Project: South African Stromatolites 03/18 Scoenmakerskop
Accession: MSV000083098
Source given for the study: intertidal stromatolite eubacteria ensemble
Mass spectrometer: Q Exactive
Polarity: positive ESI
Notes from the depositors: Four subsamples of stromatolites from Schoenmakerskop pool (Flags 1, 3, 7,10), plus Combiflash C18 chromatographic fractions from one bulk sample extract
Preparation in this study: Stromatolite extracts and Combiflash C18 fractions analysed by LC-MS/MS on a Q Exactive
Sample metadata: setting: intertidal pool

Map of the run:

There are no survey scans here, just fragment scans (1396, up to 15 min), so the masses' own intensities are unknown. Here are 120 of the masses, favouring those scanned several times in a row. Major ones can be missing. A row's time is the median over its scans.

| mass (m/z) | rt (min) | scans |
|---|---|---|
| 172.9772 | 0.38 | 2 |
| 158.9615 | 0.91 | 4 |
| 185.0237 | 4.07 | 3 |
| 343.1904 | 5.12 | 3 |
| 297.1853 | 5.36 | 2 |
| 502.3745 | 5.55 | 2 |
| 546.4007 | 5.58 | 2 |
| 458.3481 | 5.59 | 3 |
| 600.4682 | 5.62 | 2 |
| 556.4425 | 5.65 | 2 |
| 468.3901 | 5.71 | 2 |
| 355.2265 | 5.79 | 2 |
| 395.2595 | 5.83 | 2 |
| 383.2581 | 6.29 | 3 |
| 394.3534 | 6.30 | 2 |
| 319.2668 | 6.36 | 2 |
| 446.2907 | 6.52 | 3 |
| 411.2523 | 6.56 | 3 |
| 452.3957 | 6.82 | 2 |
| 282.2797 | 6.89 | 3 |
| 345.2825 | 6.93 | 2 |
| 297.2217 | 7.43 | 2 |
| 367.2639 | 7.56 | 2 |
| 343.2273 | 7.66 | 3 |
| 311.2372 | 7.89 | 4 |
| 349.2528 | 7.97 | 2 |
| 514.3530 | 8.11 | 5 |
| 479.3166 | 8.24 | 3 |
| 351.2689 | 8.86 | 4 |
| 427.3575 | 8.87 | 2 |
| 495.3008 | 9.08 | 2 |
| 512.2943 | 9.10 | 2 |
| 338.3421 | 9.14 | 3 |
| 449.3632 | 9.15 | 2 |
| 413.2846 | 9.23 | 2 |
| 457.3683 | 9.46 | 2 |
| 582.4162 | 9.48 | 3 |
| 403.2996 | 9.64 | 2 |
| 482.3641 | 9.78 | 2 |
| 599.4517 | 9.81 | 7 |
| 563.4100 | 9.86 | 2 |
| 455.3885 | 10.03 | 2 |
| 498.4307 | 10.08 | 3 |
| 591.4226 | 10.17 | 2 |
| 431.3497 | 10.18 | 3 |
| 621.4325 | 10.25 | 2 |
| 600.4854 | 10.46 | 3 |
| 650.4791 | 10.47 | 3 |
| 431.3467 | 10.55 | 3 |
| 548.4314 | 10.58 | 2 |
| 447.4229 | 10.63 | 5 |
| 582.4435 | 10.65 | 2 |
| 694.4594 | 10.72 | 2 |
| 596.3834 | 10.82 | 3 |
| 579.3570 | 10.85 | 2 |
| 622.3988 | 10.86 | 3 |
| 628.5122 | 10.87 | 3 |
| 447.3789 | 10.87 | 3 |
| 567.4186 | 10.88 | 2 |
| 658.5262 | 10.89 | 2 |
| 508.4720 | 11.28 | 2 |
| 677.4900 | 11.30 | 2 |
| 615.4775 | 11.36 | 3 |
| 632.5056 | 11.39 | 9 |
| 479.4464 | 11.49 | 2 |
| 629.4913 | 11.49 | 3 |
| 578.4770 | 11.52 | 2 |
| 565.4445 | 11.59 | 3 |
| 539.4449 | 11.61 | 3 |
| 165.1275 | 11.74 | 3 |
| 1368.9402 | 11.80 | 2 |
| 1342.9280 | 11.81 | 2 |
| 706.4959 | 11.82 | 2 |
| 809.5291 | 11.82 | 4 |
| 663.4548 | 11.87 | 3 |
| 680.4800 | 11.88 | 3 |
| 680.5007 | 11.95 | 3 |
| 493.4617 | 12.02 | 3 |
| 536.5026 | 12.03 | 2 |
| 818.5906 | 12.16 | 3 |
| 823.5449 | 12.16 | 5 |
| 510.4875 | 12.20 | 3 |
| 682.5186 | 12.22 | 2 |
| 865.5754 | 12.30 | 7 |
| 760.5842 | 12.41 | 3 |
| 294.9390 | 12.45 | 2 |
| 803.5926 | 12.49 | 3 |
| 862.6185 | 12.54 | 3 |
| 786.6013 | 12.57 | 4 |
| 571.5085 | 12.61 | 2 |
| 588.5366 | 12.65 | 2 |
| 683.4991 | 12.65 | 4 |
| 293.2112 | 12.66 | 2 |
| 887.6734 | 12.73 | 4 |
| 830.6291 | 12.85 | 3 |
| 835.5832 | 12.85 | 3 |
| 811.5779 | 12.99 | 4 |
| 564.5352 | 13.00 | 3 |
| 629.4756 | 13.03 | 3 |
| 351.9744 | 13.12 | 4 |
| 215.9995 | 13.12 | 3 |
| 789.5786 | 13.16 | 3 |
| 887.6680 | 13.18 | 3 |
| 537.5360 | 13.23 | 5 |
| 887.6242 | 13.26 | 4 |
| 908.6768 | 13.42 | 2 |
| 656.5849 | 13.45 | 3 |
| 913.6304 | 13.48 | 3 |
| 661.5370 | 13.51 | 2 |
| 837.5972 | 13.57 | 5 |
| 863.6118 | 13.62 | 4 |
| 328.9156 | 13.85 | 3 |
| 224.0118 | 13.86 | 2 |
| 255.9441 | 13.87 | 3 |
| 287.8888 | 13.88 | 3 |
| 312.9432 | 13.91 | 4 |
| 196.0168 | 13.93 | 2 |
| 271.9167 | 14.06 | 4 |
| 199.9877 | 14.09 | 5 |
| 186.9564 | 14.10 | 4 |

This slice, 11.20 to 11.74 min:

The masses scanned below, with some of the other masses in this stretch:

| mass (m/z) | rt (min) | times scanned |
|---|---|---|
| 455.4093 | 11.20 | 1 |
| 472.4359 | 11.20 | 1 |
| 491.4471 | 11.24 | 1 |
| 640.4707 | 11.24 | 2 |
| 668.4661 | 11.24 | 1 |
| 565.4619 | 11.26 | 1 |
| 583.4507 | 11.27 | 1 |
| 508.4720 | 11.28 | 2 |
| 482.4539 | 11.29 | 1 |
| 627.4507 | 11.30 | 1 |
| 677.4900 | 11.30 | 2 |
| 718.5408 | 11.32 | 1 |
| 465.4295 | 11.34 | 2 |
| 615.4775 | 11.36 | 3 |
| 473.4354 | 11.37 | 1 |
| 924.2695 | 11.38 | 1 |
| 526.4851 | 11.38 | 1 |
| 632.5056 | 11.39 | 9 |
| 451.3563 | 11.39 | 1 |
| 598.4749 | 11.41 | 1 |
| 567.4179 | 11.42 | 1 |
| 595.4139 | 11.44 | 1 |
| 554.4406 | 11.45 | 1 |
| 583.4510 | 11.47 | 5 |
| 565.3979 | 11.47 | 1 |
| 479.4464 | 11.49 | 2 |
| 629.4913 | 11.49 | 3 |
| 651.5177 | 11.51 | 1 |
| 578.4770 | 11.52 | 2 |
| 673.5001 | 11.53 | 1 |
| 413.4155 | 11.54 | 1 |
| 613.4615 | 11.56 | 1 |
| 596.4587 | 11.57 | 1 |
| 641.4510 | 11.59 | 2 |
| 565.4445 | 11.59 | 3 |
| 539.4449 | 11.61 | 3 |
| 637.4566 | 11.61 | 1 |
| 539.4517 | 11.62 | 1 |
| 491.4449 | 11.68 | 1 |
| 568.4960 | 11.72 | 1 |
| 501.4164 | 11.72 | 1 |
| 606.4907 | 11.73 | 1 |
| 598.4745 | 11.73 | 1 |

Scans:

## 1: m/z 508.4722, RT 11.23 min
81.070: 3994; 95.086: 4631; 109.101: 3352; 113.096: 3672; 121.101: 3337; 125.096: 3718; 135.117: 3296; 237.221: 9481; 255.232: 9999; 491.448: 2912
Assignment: Best ion formula, uncertain: C32H62NO3+. This scan alone may not settle the call.
Peak assignments: 81.070 C6H9+ | 95.086 C7H11+ | 109.101 C8H13+ | 113.096 C7H13O+ | 125.096 C8H13O+ | 135.117 C10H15+ | 237.221 C16H29O+ | 255.232 C16H31O2+ | 491.448 C32H59O3+

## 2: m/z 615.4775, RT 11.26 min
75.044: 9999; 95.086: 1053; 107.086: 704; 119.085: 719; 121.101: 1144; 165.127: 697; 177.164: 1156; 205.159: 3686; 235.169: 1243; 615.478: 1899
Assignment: Ranked ion formulas (unconfirmed): C42H63O3+ 0.70. The first would be C42H62O3 as [M+H]+. If C42H63O3+: assigned product ions: 235.169 C15H23O2+, 205.159 C14H21O+, 177.164 C13H21+, 165.127 C11H17O+, 119.085 C9H11+, 107.086 C8H11+, 95.086 C7H11+, 75.044 C3H7O2+.

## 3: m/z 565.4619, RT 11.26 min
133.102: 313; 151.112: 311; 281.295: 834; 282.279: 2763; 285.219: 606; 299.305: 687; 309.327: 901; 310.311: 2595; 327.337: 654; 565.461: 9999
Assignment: Low-mass fragments fit 151.112 C10H15O+, 133.102 C10H13+.

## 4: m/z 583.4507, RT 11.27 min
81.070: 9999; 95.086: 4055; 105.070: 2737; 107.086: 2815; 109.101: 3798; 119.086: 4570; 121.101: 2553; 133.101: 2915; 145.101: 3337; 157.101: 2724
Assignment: Ranked ion formulas (unconfirmed): C41H59O2+ 0.83; C33H63N2O4S+ 0.09. If C41H59O2+: peaks explained: 157.101 C12H13+, 145.101 C11H13+, 133.101 C10H13+, 119.086 C9H11+, 109.101 C8H13+, 107.086 C8H11+, 105.070 C8H9+, 95.086 C7H11+, 81.070 C6H9+.

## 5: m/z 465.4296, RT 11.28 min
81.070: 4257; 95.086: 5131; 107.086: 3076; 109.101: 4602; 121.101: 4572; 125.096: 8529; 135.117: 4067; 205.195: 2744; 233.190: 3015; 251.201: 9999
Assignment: Ranked ion formulas (unconfirmed): C30H57O3+ 0.75. If C30H57O3+: assigned ions: 251.201 C16H27O2+, 233.190 C16H25O+, 205.195 C15H25+, 135.117 C10H15+, 125.096 C8H13O+, 109.101 C8H13+, 107.086 C8H11+, 95.086 C7H11+, 81.070 C6H9+.

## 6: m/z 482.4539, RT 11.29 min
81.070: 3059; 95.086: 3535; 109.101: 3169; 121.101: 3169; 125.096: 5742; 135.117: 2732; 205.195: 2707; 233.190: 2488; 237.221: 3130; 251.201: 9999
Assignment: Low-mass fragments fit 135.117 C10H15+, 125.096 C8H13O+, 109.101 C8H13+, 95.086 C7H11+, 81.070 C6H9+.

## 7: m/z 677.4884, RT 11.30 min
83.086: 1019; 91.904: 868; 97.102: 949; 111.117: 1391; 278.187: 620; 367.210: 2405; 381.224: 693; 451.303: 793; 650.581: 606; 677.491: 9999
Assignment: Low-mass fragments fit 111.117 C8H15+, 97.102 C7H13+, 83.086 C6H11+.

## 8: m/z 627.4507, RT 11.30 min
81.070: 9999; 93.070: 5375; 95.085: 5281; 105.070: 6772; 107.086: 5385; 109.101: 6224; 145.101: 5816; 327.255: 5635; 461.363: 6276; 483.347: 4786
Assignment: Low-mass fragments fit 145.101 C11H13+, 109.101 C8H13+, 107.086 C8H11+, 105.070 C8H9+, 95.085 C7H11+, 93.070 C7H9+, 81.070 C6H9+.

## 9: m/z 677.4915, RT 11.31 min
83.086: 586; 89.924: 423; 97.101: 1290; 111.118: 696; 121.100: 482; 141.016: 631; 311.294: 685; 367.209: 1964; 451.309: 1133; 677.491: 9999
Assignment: Low-mass fragments fit 111.118 C8H15+, 97.101 C7H13+, 83.086 C6H11+.

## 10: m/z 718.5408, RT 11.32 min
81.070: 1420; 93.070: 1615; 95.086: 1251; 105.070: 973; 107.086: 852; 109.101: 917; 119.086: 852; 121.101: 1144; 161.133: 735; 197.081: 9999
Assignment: Ranked ion formulas (unconfirmed): C46H72NO5+ 0.52; C39H77NO8P+ 0.31. If C46H72NO5+: fragment formulas: 197.081 C10H13O4+, 161.133 C12H17+, 119.086 C9H11+, 109.101 C8H13+, 107.086 C8H11+, 105.070 C8H9+, 95.086 C7H11+, 93.070 C7H9+, 81.070 C6H9+.

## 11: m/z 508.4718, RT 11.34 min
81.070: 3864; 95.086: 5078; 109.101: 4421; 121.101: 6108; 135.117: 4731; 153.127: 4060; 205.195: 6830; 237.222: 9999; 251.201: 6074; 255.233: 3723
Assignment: Best ion formula, uncertain: C32H62NO3+. This scan alone may not settle the call.
Peak assignments: 81.070 C6H9+ | 95.086 C7H11+ | 109.101 C8H13+ | 135.117 C10H15+ | 153.127 C10H17O+ | 205.195 C15H25+ | 237.222 C16H29O+ | 251.201 C16H27O2+ | 255.233 C16H31O2+

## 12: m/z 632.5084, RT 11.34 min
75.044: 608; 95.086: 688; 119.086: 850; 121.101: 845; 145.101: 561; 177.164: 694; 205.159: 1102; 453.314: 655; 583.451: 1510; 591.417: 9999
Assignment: Low-mass fragments fit 145.101 C11H13+, 119.086 C9H11+, 95.086 C7H11+, 75.044 C3H7O2+.

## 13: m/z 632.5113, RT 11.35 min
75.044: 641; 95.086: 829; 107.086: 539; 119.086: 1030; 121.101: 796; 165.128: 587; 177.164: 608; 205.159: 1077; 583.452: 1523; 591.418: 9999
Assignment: Low-mass fragments fit 165.128 C11H17O+, 119.086 C9H11+, 107.086 C8H11+, 95.086 C7H11+, 75.044 C3H7O2+.

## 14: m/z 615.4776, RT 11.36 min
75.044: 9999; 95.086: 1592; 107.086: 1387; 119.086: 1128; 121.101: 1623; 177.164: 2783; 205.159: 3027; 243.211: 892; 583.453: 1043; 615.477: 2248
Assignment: Best ion formula, uncertain: C42H63O3+. This ion alone may not settle the call.
Peak assignments: 75.044 C3H7O2+ | 95.086 C7H11+ | 107.086 C8H11+ | 119.086 C9H11+ | 177.164 C13H21+ | 205.159 C14H21O+ | 243.211 C18H27+ | 583.453 C41H59O2+ | 615.477 C42H63O3+ precursor

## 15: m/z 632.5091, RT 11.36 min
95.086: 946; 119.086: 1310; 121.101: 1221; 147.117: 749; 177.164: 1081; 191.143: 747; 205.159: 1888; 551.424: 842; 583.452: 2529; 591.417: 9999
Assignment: Low-mass fragments fit 147.117 C11H15+, 119.086 C9H11+, 95.086 C7H11+.

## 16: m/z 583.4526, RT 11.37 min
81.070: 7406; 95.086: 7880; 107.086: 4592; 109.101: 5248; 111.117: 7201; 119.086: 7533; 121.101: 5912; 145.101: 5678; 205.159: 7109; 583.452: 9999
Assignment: Ranked ion formulas (unconfirmed): C41H59O2+ 0.80. If C41H59O2+: fragment formulas: 205.159 C14H21O+, 145.101 C11H13+, 119.086 C9H11+, 111.117 C8H15+, 109.101 C8H13+, 107.086 C8H11+, 95.086 C7H11+, 81.070 C6H9+.

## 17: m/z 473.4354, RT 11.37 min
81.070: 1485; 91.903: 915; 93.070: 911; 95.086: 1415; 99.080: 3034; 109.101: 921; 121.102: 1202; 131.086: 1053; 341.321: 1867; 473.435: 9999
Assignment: Best ion formula, uncertain: C32H57O2+.
Peak assignments: 81.070 C6H9+ | 93.070 C7H9+ | 95.086 C7H11+ | 99.080 C6H11O+ | 109.101 C8H13+ | 131.086 C10H11+ | 341.321 C25H41+ | 473.435 C32H57O2+ precursor

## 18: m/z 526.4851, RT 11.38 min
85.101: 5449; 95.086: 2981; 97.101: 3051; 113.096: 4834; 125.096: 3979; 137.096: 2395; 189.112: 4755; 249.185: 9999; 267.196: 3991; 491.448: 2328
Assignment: Mass differences fit H2O + NH3 to 491.448. Ranked ion formulas (unconfirmed): C32H64NO4+ 0.73. If C32H64NO4+: peaks explained: 491.448 C32H59O3+, 267.196 C16H27O3+, 249.185 C16H25O2+, 189.112 C9H17O4+, 137.096 C9H13O+, 125.096 C8H13O+, 113.096 C7H13O+, 97.101 C7H13+, 95.086 C7H11+, 85.101 C6H13+.

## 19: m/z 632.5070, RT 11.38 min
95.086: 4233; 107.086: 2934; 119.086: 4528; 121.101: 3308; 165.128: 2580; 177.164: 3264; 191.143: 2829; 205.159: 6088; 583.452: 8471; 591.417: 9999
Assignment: C42H66NO3+; most likely C42H62O3 as [M+NH4]+. No structure assigned. Likely class: Prenol lipids. This scan alone may not settle the call.
Peak assignments: 95.086 C7H11+ | 107.086 C8H11+ | 119.086 C9H11+ | 165.128 C11H17O+ | 177.164 C13H21+ | 191.143 C13H19O+ | 205.159 C14H21O+ | 583.452 C41H59O2+

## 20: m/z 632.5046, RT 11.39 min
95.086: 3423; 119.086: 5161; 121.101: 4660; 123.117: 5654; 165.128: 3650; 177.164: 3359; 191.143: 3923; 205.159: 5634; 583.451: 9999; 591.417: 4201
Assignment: C42H66NO3+; most likely C42H62O3 as [M+NH4]+. No structure assigned. Likely class: Prenol lipids.
Peak assignments: 95.086 C7H11+ | 119.086 C9H11+ | 123.117 C9H15+ | 165.128 C11H17O+ | 177.164 C13H21+ | 191.143 C13H19O+ | 205.159 C14H21O+ | 583.451 C41H59O2+

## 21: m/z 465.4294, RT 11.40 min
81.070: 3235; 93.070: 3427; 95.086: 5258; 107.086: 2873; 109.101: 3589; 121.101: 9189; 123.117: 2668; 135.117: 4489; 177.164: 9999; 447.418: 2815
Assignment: Best ion formula, uncertain: C30H57O3+.
Peak assignments: 81.070 C6H9+ | 93.070 C7H9+ | 95.086 C7H11+ | 107.086 C8H11+ | 109.101 C8H13+ | 123.117 C9H15+ | 135.117 C10H15+ | 177.164 C13H21+ | 447.418 C30H55O2+

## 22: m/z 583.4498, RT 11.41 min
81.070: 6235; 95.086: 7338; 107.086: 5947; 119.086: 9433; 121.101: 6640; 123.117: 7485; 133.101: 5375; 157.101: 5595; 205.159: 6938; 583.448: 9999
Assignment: Low-mass fragments fit 157.101 C12H13+, 133.101 C10H13+, 123.117 C9H15+, 119.086 C9H11+, 107.086 C8H11+, 95.086 C7H11+, 81.070 C6H9+. Ranked ion formulas (unconfirmed): C41H59O2+ 0.38; C34H64O5P+ 0.19; C36H59N2O4+ 0.08.

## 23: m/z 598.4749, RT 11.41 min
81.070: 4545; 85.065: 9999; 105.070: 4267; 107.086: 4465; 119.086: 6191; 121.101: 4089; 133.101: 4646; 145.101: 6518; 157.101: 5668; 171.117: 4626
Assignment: Low-mass fragments fit 171.117 C13H15+, 157.101 C12H13+, 145.101 C11H13+, 133.101 C10H13+, 119.086 C9H11+, 107.086 C8H11+, 105.070 C8H9+, 85.065 C5H9O+, 81.070 C6H9+. Ranked ion formulas (unconfirmed): C38H65NO2P+ 0.12.

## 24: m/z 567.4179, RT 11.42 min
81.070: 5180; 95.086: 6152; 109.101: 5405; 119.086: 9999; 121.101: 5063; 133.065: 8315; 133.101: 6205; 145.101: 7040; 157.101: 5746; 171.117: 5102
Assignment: C40H55O2+; most likely C40H54O2 as [M+H]+. No structure assigned. Likely class: Prenol lipids.
Peak assignments: 81.070 C6H9+ | 95.086 C7H11+ | 109.101 C8H13+ | 119.086 C9H11+ | 133.065 C9H9O+ | 133.101 C10H13+ | 145.101 C11H13+ | 157.101 C12H13+ | 171.117 C13H15+
Possible structures for C40H54O2 [M+H]+ (probability): 3'-Hydroxyechinenone, CC(C=CC=C(C)C=CC1=C(C)CC(O)CC1(C)C)=CC=CC=C(C)C=CC=C(C)C=CC1=C(C)C(=O)CCC1(C)C: 0.17 | 4'-hydroxyechinenone, CC(C=CC=C(C)C=CC1=C(C)C(=O)CCC1(C)C)=CC=CC=C(C)C=CC=C(C)C=CC1=C(C)C(O)CCC1(C)C: 0.10 | CC(C=CC=C(C)C=CC1=C(C)C(=O)CCC1(C)C)=CC=CC=C(C)C=CC=C(C)C=CC1=C(C)CCC(O)C1(C)C: 0.04 | none of these: 0.69

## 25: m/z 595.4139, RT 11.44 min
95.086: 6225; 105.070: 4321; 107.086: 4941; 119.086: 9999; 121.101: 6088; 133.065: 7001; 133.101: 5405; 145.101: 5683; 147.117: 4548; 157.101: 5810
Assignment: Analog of Astaxanthin (CC(C=CC=C(C)C=CC1C(C)C(=O)C(=O)CC1(C)C)=CC=CC=C(C)C=CC=C(C)C=CC1C(C)C(=O)C(=O)CC1(C)C); mass difference -1.9793, +CH2 -O. (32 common, 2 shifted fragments) So [M+H]+ of C41H54O3. Treat the relationship as a lead only.
Peak assignments: 95.086 C7H11+ | 105.070 C8H9+ | 107.086 C8H11+ | 119.086 C9H11+ | 133.065 C9H9O+ | 133.101 C10H13+ | 145.101 C11H13+ | 147.117 C11H15+ | 157.101 C12H13+

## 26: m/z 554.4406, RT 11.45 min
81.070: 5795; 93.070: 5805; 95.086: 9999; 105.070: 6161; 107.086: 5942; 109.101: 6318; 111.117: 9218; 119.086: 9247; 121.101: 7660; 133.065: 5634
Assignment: Low-mass fragments fit 119.086 C9H11+, 111.117 C8H15+, 109.101 C8H13+, 107.086 C8H11+, 105.070 C8H9+, 95.086 C7H11+, 93.070 C7H9+, 81.070 C6H9+. Ranked ion formulas (unconfirmed): C32H60NO6+ 0.45. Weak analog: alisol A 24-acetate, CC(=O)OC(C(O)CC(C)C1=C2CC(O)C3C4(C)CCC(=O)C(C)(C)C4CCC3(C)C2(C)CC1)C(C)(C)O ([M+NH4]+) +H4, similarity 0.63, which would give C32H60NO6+.

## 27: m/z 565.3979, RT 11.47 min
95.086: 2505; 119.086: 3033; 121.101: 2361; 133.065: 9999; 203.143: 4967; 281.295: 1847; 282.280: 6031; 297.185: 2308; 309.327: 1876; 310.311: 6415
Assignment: Low-mass fragments fit 119.086 C9H11+, 95.086 C7H11+. Ranked ion formulas (unconfirmed): C28H58N2O7P+ 0.11.

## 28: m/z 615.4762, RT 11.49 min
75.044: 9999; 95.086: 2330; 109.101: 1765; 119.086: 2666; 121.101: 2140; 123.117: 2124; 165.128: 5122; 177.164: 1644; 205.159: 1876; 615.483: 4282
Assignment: Elutes with scan 19, and together they fit one molecule, C42H62O3, as [M+NH4]+ there and [M+H]+ here. From this scan alone: Low-mass fragments fit 165.128 C11H17O+, 123.117 C9H15+, 119.086 C9H11+, 109.101 C8H13+, 95.086 C7H11+, 75.044 C3H7O2+. Ranked ion formulas (unconfirmed): C35H68O6P+ 0.47; C42H63O3+ 0.14.

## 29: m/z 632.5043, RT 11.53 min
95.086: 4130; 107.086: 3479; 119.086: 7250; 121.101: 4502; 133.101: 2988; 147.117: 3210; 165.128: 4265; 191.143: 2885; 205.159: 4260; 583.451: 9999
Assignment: C42H66NO3+; most likely C42H62O3 as [M+NH4]+. No structure assigned. Likely class: Prenol lipids.
Peak assignments: 95.086 C7H11+ | 107.086 C8H11+ | 119.086 C9H11+ | 133.101 C10H13+ | 147.117 C11H15+ | 165.128 C11H17O+ | 191.143 C13H19O+ | 205.159 C14H21O+ | 583.451 C41H59O2+

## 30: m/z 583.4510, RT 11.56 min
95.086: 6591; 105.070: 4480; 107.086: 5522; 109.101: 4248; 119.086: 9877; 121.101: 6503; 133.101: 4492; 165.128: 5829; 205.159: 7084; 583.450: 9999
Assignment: Ranked ion formulas (unconfirmed): C41H59O2+ 0.87. If C41H59O2+: peaks explained: 205.159 C14H21O+, 165.128 C11H17O+, 133.101 C10H13+, 119.086 C9H11+, 109.101 C8H13+, 107.086 C8H11+, 105.070 C8H9+, 95.086 C7H11+.

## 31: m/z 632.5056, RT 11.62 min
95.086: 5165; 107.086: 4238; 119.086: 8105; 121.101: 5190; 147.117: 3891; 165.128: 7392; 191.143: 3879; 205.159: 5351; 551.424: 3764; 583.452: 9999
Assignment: C42H66NO3+; most likely C42H62O3 as [M+NH4]+. No structure assigned. Likely class: Prenol lipids.
Peak assignments: 95.086 C7H11+ | 107.086 C8H11+ | 119.086 C9H11+ | 147.117 C11H15+ | 165.128 C11H17O+ | 191.143 C13H19O+ | 205.159 C14H21O+ | 551.424 C40H55O+ | 583.452 C41H59O2+

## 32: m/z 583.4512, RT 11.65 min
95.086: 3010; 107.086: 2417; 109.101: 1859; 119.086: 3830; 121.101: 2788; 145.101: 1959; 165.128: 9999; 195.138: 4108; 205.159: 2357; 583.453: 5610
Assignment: Ranked ion formulas (unconfirmed): C41H59O2+ 0.85. If C41H59O2+: fragments: 205.159 C14H21O+, 195.138 C12H19O2+, 165.128 C11H17O+, 145.101 C11H13+, 119.086 C9H11+, 109.101 C8H13+, 107.086 C8H11+, 95.086 C7H11+.

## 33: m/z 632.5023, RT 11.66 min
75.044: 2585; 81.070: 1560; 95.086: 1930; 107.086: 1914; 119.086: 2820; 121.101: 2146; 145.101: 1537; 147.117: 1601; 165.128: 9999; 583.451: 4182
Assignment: C42H66NO3+; most likely C42H62O3 as [M+NH4]+. No structure assigned. Likely class: Prenol lipids.
Peak assignments: 75.044 C3H7O2+ | 81.070 C6H9+ | 95.086 C7H11+ | 107.086 C8H11+ | 119.086 C9H11+ | 145.101 C11H13+ | 147.117 C11H15+ | 165.128 C11H17O+ | 583.451 C41H59O2+

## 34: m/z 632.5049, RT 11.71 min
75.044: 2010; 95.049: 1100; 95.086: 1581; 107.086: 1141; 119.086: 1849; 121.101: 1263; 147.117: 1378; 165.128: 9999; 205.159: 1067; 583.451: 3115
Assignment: C42H66NO3+; most likely C42H62O3 as [M+NH4]+. No structure assigned. Likely class: Prenol lipids.
Peak assignments: 75.044 C3H7O2+ | 95.049 C6H7O+ | 95.086 C7H11+ | 107.086 C8H11+ | 119.086 C9H11+ | 147.117 C11H15+ | 165.128 C11H17O+ | 205.159 C14H21O+ | 583.451 C41H59O2+

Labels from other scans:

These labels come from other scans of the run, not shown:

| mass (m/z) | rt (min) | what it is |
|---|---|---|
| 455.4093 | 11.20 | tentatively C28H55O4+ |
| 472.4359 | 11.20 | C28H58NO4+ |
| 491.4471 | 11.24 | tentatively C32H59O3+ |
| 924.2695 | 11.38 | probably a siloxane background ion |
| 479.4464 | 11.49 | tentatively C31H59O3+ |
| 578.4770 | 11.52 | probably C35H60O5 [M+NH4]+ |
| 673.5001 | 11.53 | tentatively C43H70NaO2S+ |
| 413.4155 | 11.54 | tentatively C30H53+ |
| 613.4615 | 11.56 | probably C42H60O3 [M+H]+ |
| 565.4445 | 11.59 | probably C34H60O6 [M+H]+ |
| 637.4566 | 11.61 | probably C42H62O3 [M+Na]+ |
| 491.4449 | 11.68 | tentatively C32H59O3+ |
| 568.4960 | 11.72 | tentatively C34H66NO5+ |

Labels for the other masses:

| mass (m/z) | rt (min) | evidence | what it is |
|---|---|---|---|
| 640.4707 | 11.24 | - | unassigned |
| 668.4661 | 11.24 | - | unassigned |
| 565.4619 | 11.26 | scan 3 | unassigned |
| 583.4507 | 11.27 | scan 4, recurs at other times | unassigned (perhaps background, or a peak's tail) |
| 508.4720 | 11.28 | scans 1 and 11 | tentatively C32H62NO3+ |
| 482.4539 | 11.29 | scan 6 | unassigned |
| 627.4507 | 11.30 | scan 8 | unassigned |
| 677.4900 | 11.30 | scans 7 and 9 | unassigned |
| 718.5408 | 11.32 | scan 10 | unassigned |
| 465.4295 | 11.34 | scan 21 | tentatively C30H57O3+ |
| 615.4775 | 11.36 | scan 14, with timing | probably [M+H]+ of the molecule that gives 632.5056 (C42H62O3) |
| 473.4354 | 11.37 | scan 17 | tentatively C32H57O2+ |
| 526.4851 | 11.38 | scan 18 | unassigned |
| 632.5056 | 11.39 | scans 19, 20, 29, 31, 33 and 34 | probably C42H62O3 [M+NH4]+ |
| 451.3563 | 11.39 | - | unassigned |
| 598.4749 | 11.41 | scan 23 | unassigned |
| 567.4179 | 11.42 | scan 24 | probably C40H54O2 [M+H]+ |
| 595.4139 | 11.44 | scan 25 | probably C41H54O3 [M+H]+ |
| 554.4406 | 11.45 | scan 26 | unassigned |
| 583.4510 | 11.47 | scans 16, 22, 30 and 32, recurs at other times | unassigned (perhaps background, or a peak's tail) |
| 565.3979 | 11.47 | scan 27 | unassigned |
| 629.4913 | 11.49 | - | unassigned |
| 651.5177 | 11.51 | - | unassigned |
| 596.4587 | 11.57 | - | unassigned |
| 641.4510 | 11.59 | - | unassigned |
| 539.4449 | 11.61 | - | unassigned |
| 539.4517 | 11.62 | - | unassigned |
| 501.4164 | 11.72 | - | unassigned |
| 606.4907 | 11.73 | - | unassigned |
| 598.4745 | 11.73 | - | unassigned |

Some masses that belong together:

- At 11.39 min, 2 masses probably come from one molecule, C42H62O3: 632.5056 [M+NH4]+ and 615.4775 [M+H]+.